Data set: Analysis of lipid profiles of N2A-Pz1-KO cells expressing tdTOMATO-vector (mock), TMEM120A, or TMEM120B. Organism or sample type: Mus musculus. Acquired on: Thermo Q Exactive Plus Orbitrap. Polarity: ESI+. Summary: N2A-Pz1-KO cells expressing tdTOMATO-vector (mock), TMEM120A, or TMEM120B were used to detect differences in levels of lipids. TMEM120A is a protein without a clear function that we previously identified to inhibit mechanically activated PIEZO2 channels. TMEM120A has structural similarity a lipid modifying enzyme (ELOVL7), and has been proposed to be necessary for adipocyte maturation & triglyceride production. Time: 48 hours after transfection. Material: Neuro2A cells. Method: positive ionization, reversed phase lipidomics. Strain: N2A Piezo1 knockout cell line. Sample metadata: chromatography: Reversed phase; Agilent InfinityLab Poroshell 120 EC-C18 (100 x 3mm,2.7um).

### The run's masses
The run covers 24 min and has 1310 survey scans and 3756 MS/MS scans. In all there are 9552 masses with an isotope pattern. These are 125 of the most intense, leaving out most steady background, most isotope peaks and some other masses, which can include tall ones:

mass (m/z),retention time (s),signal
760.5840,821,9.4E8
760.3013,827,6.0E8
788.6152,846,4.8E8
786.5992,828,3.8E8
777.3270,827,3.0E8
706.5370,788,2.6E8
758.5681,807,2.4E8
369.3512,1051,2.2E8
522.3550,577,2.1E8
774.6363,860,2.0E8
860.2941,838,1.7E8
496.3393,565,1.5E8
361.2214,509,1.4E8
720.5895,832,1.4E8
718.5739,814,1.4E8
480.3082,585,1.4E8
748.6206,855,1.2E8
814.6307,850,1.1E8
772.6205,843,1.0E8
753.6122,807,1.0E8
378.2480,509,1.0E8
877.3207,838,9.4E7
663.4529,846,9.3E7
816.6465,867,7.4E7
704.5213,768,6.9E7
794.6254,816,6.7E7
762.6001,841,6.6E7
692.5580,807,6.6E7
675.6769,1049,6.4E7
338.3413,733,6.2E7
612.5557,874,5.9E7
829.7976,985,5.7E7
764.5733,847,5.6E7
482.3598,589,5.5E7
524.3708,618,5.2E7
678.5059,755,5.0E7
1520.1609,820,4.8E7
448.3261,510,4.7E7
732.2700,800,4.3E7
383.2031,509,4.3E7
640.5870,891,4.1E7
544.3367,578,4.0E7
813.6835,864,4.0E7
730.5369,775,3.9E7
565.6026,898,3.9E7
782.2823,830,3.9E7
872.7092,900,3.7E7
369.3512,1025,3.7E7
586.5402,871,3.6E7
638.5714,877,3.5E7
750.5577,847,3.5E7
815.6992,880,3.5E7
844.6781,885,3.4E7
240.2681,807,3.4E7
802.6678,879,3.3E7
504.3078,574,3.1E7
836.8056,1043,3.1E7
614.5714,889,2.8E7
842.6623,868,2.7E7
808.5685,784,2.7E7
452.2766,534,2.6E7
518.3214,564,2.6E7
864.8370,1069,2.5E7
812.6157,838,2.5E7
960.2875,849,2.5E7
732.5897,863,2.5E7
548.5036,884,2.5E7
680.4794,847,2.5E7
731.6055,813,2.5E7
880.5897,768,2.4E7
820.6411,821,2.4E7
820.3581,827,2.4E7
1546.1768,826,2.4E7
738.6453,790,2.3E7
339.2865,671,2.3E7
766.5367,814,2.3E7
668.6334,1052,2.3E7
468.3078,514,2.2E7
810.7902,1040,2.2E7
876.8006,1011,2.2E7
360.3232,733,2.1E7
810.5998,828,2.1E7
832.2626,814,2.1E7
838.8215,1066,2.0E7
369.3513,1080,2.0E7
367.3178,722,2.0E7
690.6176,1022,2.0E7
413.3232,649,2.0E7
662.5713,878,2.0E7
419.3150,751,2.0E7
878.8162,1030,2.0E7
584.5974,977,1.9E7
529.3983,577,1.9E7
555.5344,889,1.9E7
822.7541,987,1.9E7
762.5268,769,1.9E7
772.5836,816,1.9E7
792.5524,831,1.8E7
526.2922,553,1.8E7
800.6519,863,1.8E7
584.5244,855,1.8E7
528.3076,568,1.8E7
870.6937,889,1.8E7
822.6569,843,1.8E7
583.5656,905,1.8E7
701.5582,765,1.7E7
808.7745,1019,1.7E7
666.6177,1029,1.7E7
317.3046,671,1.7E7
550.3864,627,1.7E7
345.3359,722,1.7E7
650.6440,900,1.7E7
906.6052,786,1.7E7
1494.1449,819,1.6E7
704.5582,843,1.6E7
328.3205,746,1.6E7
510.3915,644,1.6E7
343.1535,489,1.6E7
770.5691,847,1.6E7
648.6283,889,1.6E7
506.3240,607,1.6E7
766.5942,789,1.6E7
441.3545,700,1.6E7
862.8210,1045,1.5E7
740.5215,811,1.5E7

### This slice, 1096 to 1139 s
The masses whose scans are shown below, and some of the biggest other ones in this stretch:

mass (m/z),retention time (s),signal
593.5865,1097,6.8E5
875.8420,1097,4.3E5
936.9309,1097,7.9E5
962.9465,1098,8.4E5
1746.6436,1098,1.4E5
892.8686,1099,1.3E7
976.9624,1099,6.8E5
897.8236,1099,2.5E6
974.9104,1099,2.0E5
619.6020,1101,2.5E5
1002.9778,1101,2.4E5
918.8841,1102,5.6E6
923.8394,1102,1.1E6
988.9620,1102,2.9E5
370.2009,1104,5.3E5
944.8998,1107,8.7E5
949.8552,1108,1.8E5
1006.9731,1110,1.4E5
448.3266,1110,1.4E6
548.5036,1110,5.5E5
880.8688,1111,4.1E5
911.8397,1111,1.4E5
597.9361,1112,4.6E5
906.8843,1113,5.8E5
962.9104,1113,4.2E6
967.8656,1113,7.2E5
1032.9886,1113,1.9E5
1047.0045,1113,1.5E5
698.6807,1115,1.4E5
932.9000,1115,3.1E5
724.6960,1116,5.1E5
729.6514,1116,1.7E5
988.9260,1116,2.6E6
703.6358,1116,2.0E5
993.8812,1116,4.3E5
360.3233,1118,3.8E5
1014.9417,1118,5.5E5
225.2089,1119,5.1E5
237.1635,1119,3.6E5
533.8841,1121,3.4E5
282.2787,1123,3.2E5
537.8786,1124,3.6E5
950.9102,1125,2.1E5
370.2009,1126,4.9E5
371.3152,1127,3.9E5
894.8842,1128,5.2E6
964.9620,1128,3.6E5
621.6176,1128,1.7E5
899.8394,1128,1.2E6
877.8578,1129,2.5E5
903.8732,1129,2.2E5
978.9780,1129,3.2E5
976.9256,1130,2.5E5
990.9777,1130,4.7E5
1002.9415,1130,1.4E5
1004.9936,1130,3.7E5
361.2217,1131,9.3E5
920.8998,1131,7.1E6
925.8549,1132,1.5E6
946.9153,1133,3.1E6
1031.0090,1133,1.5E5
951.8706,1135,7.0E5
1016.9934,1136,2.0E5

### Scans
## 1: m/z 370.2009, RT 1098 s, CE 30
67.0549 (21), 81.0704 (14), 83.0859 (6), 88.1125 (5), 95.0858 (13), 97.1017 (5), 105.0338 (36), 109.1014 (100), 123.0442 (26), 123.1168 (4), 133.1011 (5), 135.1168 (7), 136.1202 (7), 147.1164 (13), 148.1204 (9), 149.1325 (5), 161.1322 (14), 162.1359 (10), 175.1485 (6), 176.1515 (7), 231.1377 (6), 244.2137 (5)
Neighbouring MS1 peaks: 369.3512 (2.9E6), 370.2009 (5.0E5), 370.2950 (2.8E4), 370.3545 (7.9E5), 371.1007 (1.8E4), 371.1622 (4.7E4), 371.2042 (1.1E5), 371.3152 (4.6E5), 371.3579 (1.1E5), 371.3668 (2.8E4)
Likely formula C22H24O4 ([M+NH4]+, ion C22H28NO4+). Class: Benzene and substituted derivatives.
Assigned peaks: 231.1377 C15H19O2+; 175.1485 C13H19+; 161.1322 C12H17+; 149.1325 C11H17+; 147.1164 C11H15+; 135.1168 C10H15+; 133.1011 C10H13+; 123.1168 C9H15+; 123.0442 C7H7O2+; 109.1014 C8H13+; 105.0338 C7H5O+; 97.1017 C7H13+; 95.0858 C7H11+; 83.0859 C6H11+; 81.0704 C6H9+; 67.0549 C5H7+
Candidates for C22H24O4 [M+NH4]+, with the chance of each: 0.19 [4-(benzoyloxymethyl)cyclohexyl]methyl benzoate, O=C(OCC1CCC(COC(=O)c2ccccc2)CC1)c1ccccc1; 0.05 O=C(OCC1CCCCC1COC(=O)c1ccccc1)c1ccccc1 (in silico); 0.76 none of these

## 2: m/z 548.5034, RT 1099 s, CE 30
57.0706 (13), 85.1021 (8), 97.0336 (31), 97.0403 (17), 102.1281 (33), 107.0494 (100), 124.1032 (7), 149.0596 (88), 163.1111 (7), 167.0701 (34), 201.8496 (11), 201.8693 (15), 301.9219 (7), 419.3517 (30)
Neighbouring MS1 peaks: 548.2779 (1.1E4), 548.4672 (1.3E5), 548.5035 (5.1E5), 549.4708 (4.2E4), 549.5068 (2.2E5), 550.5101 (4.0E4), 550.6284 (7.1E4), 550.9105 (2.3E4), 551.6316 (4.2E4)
The ion is C35H66NO3+. Class: Fatty Acyls.
Assigned peaks: 167.0701 C9H11O3+; 149.0596 C9H9O2+; 107.0494 C7H7O+; 85.1021 C6H13+; 57.0706 C4H9+

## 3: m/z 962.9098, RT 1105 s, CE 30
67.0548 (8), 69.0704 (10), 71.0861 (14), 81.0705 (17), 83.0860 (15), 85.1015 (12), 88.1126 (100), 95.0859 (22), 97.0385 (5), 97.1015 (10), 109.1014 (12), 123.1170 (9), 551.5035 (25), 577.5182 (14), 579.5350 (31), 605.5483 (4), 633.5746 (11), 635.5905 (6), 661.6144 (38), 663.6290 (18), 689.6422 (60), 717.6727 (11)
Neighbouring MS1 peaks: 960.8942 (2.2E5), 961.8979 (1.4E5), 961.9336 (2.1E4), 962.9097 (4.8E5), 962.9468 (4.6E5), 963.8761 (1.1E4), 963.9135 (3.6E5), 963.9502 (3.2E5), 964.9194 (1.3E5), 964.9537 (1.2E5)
The ion is C61H120NO6+. Class: Glycerolipids.
Assigned peaks: 663.6290 C43H83O4+; 661.6144 C43H81O4+; 579.5350 C37H71O4+; 551.5035 C35H67O4+; 123.1170 C9H15+; 109.1014 C8H13+; 97.1015 C7H13+; 95.0859 C7H11+; 85.1015 C6H13+; 83.0860 C6H11+; 81.0705 C6H9+; 71.0861 C5H11+; 69.0704 C5H9+; 67.0548 C5H7+

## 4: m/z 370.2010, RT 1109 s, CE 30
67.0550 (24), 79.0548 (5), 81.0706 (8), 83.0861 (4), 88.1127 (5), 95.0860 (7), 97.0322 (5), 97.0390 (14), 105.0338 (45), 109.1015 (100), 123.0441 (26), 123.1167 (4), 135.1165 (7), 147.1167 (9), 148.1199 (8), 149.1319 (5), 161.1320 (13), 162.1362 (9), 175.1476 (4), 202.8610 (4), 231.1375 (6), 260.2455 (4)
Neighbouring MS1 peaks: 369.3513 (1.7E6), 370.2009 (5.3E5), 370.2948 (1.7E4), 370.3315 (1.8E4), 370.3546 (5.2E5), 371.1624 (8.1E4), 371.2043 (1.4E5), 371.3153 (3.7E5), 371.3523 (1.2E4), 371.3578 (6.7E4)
Likely formula C22H24O4 ([M+NH4]+, ion C22H28NO4+). Class: Benzene and substituted derivatives.
Assigned peaks: 161.1320 C12H17+; 149.1319 C11H17+; 147.1167 C11H15+; 135.1165 C10H15+; 123.1167 C9H15+; 123.0441 C7H7O2+; 109.1015 C8H13+; 105.0338 C7H5O+; 95.0860 C7H11+; 83.0861 C6H11+; 81.0706 C6H9+; 79.0548 C6H7+; 67.0550 C5H7+
Candidates for C22H24O4 [M+NH4]+, with the chance of each: 0.19 [4-(benzoyloxymethyl)cyclohexyl]methyl benzoate, O=C(OCC1CCC(COC(=O)c2ccccc2)CC1)c1ccccc1; 0.05 O=C(OCC1CCCCC1COC(=O)c1ccccc1)c1ccccc1 (in silico); 0.76 none of these

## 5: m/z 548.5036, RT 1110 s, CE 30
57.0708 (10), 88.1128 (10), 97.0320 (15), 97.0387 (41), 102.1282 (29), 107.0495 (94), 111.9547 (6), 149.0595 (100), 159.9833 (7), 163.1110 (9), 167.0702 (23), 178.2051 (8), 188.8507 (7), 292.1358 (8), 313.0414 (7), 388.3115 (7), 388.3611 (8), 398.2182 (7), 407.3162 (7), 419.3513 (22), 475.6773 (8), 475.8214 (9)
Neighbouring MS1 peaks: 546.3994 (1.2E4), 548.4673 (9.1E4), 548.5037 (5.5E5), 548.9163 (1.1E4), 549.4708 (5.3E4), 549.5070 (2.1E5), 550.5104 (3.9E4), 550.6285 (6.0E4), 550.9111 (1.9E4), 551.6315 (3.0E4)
The ion is C35H66NO3+. Class: Fatty Acyls.
Assigned peaks: 167.0702 C9H11O3+; 149.0595 C9H9O2+; 107.0495 C7H7O+; 57.0708 C4H9+

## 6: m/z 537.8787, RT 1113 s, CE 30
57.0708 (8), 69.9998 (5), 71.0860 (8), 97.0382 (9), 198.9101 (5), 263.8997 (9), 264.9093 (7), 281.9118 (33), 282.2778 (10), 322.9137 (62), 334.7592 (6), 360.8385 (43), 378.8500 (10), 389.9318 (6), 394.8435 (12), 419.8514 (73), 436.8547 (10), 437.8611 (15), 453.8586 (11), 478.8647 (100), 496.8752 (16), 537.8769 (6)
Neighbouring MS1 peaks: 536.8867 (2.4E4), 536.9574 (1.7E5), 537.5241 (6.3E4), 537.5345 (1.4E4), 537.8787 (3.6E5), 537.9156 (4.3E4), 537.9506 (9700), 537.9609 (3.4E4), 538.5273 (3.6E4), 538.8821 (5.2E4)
Likely inorganic or metal-containing ion.

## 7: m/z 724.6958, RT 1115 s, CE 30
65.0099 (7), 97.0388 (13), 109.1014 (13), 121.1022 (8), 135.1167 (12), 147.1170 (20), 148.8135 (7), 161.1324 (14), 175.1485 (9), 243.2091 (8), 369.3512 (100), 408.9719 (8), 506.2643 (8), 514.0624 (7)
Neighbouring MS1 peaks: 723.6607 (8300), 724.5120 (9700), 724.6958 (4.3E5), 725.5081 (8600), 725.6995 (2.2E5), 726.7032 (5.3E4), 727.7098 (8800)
[M+NH4]+ of CE 22:1, C49H86O2 (rule-based lipid annotation).
Assigned peaks: 175.1485 C13H19+; 161.1324 C12H17+; 147.1170 C11H15+; 135.1167 C10H15+; 121.1022 C9H13+; 109.1014 C8H13+

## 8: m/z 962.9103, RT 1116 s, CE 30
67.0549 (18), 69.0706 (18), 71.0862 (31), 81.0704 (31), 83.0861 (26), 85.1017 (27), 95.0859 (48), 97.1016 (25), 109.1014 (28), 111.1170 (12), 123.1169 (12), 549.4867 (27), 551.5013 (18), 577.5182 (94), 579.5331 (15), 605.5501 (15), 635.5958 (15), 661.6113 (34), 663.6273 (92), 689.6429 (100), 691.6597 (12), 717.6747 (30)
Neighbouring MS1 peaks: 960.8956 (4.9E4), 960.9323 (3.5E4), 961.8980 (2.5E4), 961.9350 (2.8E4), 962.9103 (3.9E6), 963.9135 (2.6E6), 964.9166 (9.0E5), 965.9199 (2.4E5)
[M+NH4]+ of TG 58:1, C61H116O6 (rule-based lipid annotation).
Assigned peaks: 691.6597 C45H87O4+; 605.5501 C39H73O4+; 123.1169 C9H15+; 111.1170 C8H15+; 109.1014 C8H13+; 97.1016 C7H13+; 95.0859 C7H11+; 85.1017 C6H13+; 83.0861 C6H11+; 81.0704 C6H9+; 71.0862 C5H11+; 69.0706 C5H9+; 67.0549 C5H7+

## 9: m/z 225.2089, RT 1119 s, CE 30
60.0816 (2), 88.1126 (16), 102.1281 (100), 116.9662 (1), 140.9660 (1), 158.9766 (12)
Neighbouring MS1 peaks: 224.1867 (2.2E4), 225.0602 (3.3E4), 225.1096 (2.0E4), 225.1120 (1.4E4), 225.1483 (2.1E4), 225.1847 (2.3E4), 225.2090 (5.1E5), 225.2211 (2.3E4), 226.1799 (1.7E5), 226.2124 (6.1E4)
By mass alone: 102.1281 C6H16N+, 88.1126 C5H14N+.

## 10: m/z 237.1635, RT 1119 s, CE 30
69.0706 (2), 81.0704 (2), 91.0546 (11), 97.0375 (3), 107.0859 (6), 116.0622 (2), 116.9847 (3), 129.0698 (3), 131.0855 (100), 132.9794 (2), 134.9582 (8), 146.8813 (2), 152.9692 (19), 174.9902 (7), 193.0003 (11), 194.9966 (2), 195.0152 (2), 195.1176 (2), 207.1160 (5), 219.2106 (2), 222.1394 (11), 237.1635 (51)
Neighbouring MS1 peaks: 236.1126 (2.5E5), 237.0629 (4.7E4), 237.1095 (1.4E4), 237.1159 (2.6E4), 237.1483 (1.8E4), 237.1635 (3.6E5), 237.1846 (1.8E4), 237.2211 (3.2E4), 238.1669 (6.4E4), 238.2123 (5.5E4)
Tentative composition C18H21+.
Assigned peaks: 237.1635 C18H21+ precursor; 131.0855 C10H11+; 107.0859 C8H11+; 91.0546 C7H7+
Candidates for C18H22O [M+H-H2O]+, with the chance of each: 0.21 1,1-bis(3,5-dimethylphenyl)ethanol, Cc1cc(C)cc(C(C)(O)c2cc(C)cc(C)c2)c1; 0.04 1,1-bis(2,5-dimethylphenyl)ethanol, Cc1ccc(C)c(C(C)(O)c2cc(C)ccc2C)c1; 0.04 1,1-bis(2,6-dimethylphenyl)ethanol, Cc1cccc(C)c1C(C)(O)c1c(C)cccc1C; 0.71 none of these

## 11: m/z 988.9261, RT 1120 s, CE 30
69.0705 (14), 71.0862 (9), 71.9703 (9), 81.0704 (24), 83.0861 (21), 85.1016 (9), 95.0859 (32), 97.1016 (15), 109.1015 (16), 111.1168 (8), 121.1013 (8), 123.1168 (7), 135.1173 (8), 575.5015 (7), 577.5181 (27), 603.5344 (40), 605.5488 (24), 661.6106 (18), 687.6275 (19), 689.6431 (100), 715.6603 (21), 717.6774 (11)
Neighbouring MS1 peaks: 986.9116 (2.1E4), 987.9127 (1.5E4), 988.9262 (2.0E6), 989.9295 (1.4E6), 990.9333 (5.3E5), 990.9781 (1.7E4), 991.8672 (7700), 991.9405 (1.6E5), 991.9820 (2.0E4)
Lipid: TG 60:2 (C63H118O6, [M+NH4]+). Sum composition; the individual chains are not resolved.
Assigned peaks: 717.6774 C47H89O4+; 715.6603 C47H87O4+; 603.5344 C39H71O4+; 135.1173 C10H15+; 123.1168 C9H15+; 121.1013 C9H13+; 111.1168 C8H15+; 109.1015 C8H13+; 97.1016 C7H13+; 95.0859 C7H11+; 85.1016 C6H13+; 83.0861 C6H11+; 81.0704 C6H9+; 71.0862 C5H11+; 69.0705 C5H9+

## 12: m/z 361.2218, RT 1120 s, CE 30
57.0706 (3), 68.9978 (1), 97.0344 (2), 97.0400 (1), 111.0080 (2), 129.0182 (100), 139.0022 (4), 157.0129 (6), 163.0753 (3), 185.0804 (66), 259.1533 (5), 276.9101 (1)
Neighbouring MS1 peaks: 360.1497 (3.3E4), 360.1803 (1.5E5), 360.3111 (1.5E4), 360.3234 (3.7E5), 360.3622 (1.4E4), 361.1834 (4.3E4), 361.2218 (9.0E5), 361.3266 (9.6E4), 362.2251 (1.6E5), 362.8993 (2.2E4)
[M+H]+, C18H32O7, CCCCOC(=O)CC(O)(CC(=O)OCCCC)C(=O)OCCCC, Tributyl citrate [level 2]. Compound class: Organic acids and derivatives / Carboxylic acids and derivatives.
Assigned peaks: 185.0804 C9H13O4+; 157.0129 C6H5O5+; 129.0182 C5H5O4+; 111.0080 C5H3O3+; 68.9978 C3HO2+; 57.0706 C4H9+ from *CCCC

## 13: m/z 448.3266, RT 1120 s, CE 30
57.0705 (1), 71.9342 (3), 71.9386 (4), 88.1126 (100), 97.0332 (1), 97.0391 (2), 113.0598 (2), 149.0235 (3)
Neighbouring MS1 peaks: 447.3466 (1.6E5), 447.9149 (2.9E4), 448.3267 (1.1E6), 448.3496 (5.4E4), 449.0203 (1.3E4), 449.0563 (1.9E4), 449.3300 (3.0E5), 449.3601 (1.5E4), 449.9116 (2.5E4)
By mass alone: 88.1126 C5H14N+. Candidate ion formulas, none certain: C23H46NO7+, score 0.89.

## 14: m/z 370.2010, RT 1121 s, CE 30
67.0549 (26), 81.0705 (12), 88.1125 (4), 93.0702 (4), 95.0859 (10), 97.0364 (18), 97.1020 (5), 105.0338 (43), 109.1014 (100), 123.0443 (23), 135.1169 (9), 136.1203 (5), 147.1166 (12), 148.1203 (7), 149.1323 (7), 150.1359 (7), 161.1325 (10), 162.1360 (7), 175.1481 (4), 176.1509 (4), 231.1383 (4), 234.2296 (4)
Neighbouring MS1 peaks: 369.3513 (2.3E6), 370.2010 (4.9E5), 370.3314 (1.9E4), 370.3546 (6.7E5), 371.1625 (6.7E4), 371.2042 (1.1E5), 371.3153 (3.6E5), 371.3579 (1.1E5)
Likely formula C22H24O4 ([M+NH4]+, ion C22H28NO4+). Class: Benzene and substituted derivatives.
Assigned peaks: 161.1325 C12H17+; 149.1323 C11H17+; 147.1166 C11H15+; 135.1169 C10H15+; 123.0443 C7H7O2+; 109.1014 C8H13+; 105.0338 C7H5O+; 97.1020 C7H13+; 95.0859 C7H11+; 93.0702 C7H9+; 81.0705 C6H9+; 67.0549 C5H7+
Candidates for C22H24O4 [M+NH4]+, with the chance of each: 0.19 [4-(benzoyloxymethyl)cyclohexyl]methyl benzoate, O=C(OCC1CCC(COC(=O)c2ccccc2)CC1)c1ccccc1; 0.05 O=C(OCC1CCCCC1COC(=O)c1ccccc1)c1ccccc1 (in silico); 0.76 none of these

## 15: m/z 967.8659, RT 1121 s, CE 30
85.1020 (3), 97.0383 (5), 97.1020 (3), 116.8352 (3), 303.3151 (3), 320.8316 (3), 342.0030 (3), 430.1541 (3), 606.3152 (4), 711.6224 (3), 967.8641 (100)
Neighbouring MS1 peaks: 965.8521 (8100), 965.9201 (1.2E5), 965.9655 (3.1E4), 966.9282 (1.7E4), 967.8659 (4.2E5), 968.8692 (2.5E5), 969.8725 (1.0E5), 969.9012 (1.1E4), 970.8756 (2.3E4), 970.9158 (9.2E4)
Elutes with scan 8, and the two masses fit one molecule, C61H116O6, as [M+NH4]+ there and [M+Na]+ here. That would make the ion C61H116NaO6+.

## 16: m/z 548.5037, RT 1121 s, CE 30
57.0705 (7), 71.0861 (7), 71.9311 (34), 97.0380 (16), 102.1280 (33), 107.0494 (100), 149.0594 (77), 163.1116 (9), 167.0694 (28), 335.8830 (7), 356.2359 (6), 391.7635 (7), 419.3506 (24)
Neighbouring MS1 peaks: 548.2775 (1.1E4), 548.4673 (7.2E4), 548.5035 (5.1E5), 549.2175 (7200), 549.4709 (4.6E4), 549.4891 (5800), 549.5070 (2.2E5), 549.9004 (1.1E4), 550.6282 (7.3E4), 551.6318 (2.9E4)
The ion is C35H66NO3+. Class: Fatty Acyls.
Assigned peaks: 163.1116 C11H15O+; 149.0594 C9H9O2+; 107.0494 C7H7O+; 71.0861 C5H11+; 57.0705 C4H9+

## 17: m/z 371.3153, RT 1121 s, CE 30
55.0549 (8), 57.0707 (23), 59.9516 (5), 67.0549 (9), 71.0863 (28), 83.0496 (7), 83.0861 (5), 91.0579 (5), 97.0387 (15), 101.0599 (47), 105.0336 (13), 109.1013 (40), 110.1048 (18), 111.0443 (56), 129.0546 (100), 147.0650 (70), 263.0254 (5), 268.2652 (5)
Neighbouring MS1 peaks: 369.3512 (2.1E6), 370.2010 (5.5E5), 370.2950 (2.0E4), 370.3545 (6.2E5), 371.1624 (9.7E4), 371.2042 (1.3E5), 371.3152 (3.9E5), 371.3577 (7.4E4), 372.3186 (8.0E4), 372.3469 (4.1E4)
[M+H]+ of C22H42O4; best candidate, uncertain: Di(2-ethylhexyl) adipate, CCCCC(CC)COC(=O)CCCCC(=O)OCC(CC)CCCC. Class: Fatty Acyls.
Assigned peaks: 147.0650 C6H11O4+; 129.0546 C6H9O3+; 111.0443 C6H7O2+; 109.1013 C8H13+; 105.0336 C7H5O+; 101.0599 C5H9O2+; 83.0861 C6H11+; 83.0496 C5H7O+; 71.0863 C5H11+; 67.0549 C5H7+; 57.0707 C4H9+; 55.0549 C4H7+
Candidates for C22H42O4 [M+H]+, with the chance of each: 0.70 Di(2-ethylhexyl) adipate, CCCCC(CC)COC(=O)CCCCC(=O)OCC(CC)CCCC; 0.30 none of these

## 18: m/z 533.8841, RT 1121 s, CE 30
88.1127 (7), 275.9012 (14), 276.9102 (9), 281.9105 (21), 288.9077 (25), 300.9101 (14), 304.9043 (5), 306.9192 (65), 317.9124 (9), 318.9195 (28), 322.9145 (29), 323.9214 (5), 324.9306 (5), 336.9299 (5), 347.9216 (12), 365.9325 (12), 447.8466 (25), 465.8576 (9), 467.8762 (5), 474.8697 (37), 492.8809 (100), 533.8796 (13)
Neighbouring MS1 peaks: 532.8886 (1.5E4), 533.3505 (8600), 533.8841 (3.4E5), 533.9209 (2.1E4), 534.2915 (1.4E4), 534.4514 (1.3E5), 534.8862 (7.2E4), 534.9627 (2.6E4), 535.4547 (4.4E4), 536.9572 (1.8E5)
Likely inorganic or metal-containing ion.

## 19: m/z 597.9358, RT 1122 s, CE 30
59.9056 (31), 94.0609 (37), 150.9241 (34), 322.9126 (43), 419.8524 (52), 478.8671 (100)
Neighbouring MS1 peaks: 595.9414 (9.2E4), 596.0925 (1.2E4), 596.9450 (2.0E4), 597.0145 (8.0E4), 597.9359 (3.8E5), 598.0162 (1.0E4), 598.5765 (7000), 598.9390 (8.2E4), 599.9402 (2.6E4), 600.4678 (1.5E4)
Likely inorganic or metal-containing ion.

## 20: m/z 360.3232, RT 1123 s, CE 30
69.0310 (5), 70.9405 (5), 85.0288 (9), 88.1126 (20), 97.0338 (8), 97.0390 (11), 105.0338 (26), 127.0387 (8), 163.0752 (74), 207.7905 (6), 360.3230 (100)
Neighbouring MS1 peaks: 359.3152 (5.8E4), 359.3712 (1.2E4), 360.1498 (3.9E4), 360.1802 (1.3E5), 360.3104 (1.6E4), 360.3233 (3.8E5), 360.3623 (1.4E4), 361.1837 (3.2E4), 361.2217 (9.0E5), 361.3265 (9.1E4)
The ion is C22H43NNaO+. This ion alone may not settle the call.

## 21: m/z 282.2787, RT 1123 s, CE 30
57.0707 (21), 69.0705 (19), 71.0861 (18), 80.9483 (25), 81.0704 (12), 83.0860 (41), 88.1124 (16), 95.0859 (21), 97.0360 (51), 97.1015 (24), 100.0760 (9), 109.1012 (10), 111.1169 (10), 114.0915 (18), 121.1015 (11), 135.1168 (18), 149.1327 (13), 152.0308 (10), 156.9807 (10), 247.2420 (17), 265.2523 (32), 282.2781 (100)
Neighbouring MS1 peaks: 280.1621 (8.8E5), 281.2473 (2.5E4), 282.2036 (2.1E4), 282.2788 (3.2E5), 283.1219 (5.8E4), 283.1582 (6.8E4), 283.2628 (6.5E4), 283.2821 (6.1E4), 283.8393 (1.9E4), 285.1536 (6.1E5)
Neutral losses: NH3 to 265.2523, H2O + NH3 to 247.2420. By mass alone: 114.0915 C6H12NO+, 111.1169 C8H15+, 109.1012 C8H13+, 100.0760 C5H10NO+, 97.1015 C7H13+, 95.0859 C7H11+, 88.1124 C5H14N+, 83.0860 C6H11+, 81.0704 C6H9+, 71.0861 C5H11+, 69.0705 C5H9+.

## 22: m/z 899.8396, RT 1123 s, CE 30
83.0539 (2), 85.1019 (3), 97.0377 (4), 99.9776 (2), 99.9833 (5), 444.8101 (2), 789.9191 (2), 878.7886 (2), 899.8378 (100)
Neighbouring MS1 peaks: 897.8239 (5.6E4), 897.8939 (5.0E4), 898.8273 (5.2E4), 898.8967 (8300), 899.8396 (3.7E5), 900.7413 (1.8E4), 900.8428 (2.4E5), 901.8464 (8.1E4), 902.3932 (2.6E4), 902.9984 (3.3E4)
Tentative composition C57H112NaO5+. This ion alone may not settle the call.

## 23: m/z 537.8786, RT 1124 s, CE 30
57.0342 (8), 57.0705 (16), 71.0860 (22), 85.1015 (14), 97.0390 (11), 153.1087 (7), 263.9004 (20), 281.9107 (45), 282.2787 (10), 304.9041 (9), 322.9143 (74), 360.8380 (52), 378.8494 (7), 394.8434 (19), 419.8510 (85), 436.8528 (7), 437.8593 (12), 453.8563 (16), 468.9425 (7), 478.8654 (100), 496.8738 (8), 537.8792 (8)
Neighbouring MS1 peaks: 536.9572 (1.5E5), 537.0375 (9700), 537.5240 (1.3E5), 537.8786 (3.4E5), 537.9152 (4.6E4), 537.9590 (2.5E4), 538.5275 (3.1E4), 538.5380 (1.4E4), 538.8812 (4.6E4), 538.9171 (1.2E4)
Likely inorganic or metal-containing ion.

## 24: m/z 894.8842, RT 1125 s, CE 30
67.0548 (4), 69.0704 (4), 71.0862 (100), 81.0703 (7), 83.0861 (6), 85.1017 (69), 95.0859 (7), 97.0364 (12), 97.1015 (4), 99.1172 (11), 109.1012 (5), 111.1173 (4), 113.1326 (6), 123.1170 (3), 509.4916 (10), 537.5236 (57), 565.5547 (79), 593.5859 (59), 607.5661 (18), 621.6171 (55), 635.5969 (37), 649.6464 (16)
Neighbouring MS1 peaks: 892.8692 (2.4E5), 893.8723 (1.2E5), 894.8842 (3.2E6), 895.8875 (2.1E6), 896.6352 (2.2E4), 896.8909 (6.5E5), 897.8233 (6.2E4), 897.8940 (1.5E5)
Appears at about the same time as scan 22, and together they fit one molecule, C57H112O5, as [M+Na]+ there and [M+NH4]+ here. The ion is then C57H116NO5+.

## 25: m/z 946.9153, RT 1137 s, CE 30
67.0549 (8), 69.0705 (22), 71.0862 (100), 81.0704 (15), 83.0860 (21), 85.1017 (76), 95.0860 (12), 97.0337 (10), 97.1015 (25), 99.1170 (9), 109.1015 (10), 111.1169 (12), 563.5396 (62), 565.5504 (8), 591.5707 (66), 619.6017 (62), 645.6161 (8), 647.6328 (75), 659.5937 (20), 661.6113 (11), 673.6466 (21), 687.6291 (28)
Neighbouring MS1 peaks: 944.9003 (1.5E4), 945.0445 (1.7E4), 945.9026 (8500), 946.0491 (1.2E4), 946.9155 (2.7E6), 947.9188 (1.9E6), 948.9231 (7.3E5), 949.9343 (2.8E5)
Tentative composition C61H120NO5+.
Assigned peaks: 563.5396 C37H71O3+; 111.1169 C8H15+; 109.1015 C8H13+; 99.1170 C7H15+; 97.1015 C7H13+; 95.0860 C7H11+; 85.1017 C6H13+; 83.0860 C6H11+; 81.0704 C6H9+; 71.0862 C5H11+; 69.0705 C5H9+; 67.0549 C5H7+

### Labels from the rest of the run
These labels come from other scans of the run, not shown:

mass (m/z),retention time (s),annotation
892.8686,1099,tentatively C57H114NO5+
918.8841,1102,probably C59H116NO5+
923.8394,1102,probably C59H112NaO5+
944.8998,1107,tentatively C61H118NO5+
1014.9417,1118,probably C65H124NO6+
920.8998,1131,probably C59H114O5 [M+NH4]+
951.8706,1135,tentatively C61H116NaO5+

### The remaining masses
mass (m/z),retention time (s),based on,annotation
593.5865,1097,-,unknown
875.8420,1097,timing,probably [M+H]+ of the molecule that gives 892.8686 (tentatively C57H110O5)
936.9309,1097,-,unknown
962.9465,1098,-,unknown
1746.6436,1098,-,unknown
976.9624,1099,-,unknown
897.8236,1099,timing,probably [M+Na]+ of the molecule that gives 892.8686 (tentatively C57H110O5)
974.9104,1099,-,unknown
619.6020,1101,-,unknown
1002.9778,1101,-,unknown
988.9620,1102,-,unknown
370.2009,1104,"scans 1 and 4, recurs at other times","probably C22H24O4 [M+NH4]+ (perhaps background, or a peak's tail)"
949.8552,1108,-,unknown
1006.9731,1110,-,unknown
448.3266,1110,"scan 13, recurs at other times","unknown (perhaps background, or a peak's tail)"
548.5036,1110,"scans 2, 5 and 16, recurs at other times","C35H66NO3+ (perhaps background, or a peak's tail)"
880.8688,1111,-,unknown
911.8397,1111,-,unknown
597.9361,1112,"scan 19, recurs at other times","probably an inorganic or metal-containing ion (perhaps background, or a peak's tail)"
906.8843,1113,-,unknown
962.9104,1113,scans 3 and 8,"TG 58:1, C61H116O6 [M+NH4]+"
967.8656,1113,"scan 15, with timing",probably [M+Na]+ of the molecule that gives 962.9104 (TG 58:1)
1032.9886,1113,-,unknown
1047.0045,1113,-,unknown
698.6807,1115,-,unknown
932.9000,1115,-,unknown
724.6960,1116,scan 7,"CE 22:1, C49H86O2 [M+NH4]+"
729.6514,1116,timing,probably [M+Na]+ of the molecule that gives 724.6960 (CE 22:1)
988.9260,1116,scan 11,"TG 60:2, C63H118O6 [M+NH4]+"
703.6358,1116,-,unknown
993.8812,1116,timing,probably [M+Na]+ of the molecule that gives 988.9260 (TG 60:2)
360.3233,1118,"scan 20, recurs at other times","probably C22H43NNaO+ (perhaps background, or a peak's tail)"
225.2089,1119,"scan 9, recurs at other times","unknown (perhaps background, or a peak's tail)"
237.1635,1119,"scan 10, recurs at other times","tentatively C18H21+ (perhaps background, or a peak's tail)"
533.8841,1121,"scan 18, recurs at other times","probably an inorganic or metal-containing ion (perhaps background, or a peak's tail)"
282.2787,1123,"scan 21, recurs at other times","unknown (perhaps background, or a peak's tail)"
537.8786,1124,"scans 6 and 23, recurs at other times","probably an inorganic or metal-containing ion (perhaps background, or a peak's tail)"
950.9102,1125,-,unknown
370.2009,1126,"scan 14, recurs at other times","probably C22H24O4 [M+NH4]+ (perhaps background, or a peak's tail)"
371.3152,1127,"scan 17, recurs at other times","tentatively Di(2-ethylhexyl) adipate, C22H42O4 [M+H]+, usually a lab contaminant (perhaps background, or a peak's tail)"
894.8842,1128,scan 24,"tentatively C57H116NO5+, which with 877.8578 and 899.8394 fits [M+NH4]+ of C57H112O5"
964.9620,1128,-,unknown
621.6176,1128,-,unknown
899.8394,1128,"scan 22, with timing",probably [M+Na]+ of the molecule that gives 894.8842 (tentatively C57H112O5)
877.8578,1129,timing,probably [M+H]+ of the molecule that gives 894.8842 (tentatively C57H112O5)
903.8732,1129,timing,probably [M+H]+ of the molecule that gives 920.8998 (C59H114O5)
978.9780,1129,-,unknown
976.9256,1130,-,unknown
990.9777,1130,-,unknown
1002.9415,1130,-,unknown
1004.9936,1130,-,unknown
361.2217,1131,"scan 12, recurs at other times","putatively Tributyl citrate, C18H32O7 [M+H]+, usually a lab contaminant (perhaps background, or a peak's tail)"
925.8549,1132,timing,probably [M+Na]+ of the molecule that gives 920.8998 (C59H114O5)
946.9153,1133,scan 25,tentatively C61H120NO5+
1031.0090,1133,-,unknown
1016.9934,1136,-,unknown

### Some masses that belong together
- At 1099 s, 3 masses probably come from one molecule, C57H110O5: 892.8686 [M+NH4]+, 875.8420 [M+H]+ and 897.8236 [M+Na]+.
- At 1113 s, 2 masses probably come from one molecule, TG 58:1 (C61H116O6): 962.9104 [M+NH4]+ and 967.8656 [M+Na]+.
- At 1116 s, 2 masses probably come from one molecule, TG 60:2 (C63H118O6): 988.9260 [M+NH4]+ and 993.8812 [M+Na]+.
- At 1116 s, 2 masses probably come from one molecule, CE 22:1 (C49H86O2): 724.6960 [M+NH4]+ and 729.6514 [M+Na]+.
- At 1128 s, 3 masses probably come from one molecule, C57H112O5: 894.8842 [M+NH4]+, 877.8578 [M+H]+ and 899.8394 [M+Na]+.
- At 1131 s, 3 masses probably come from one molecule, C59H114O5: 920.8998 [M+NH4]+, 903.8732 [M+H]+ and 925.8549 [M+Na]+.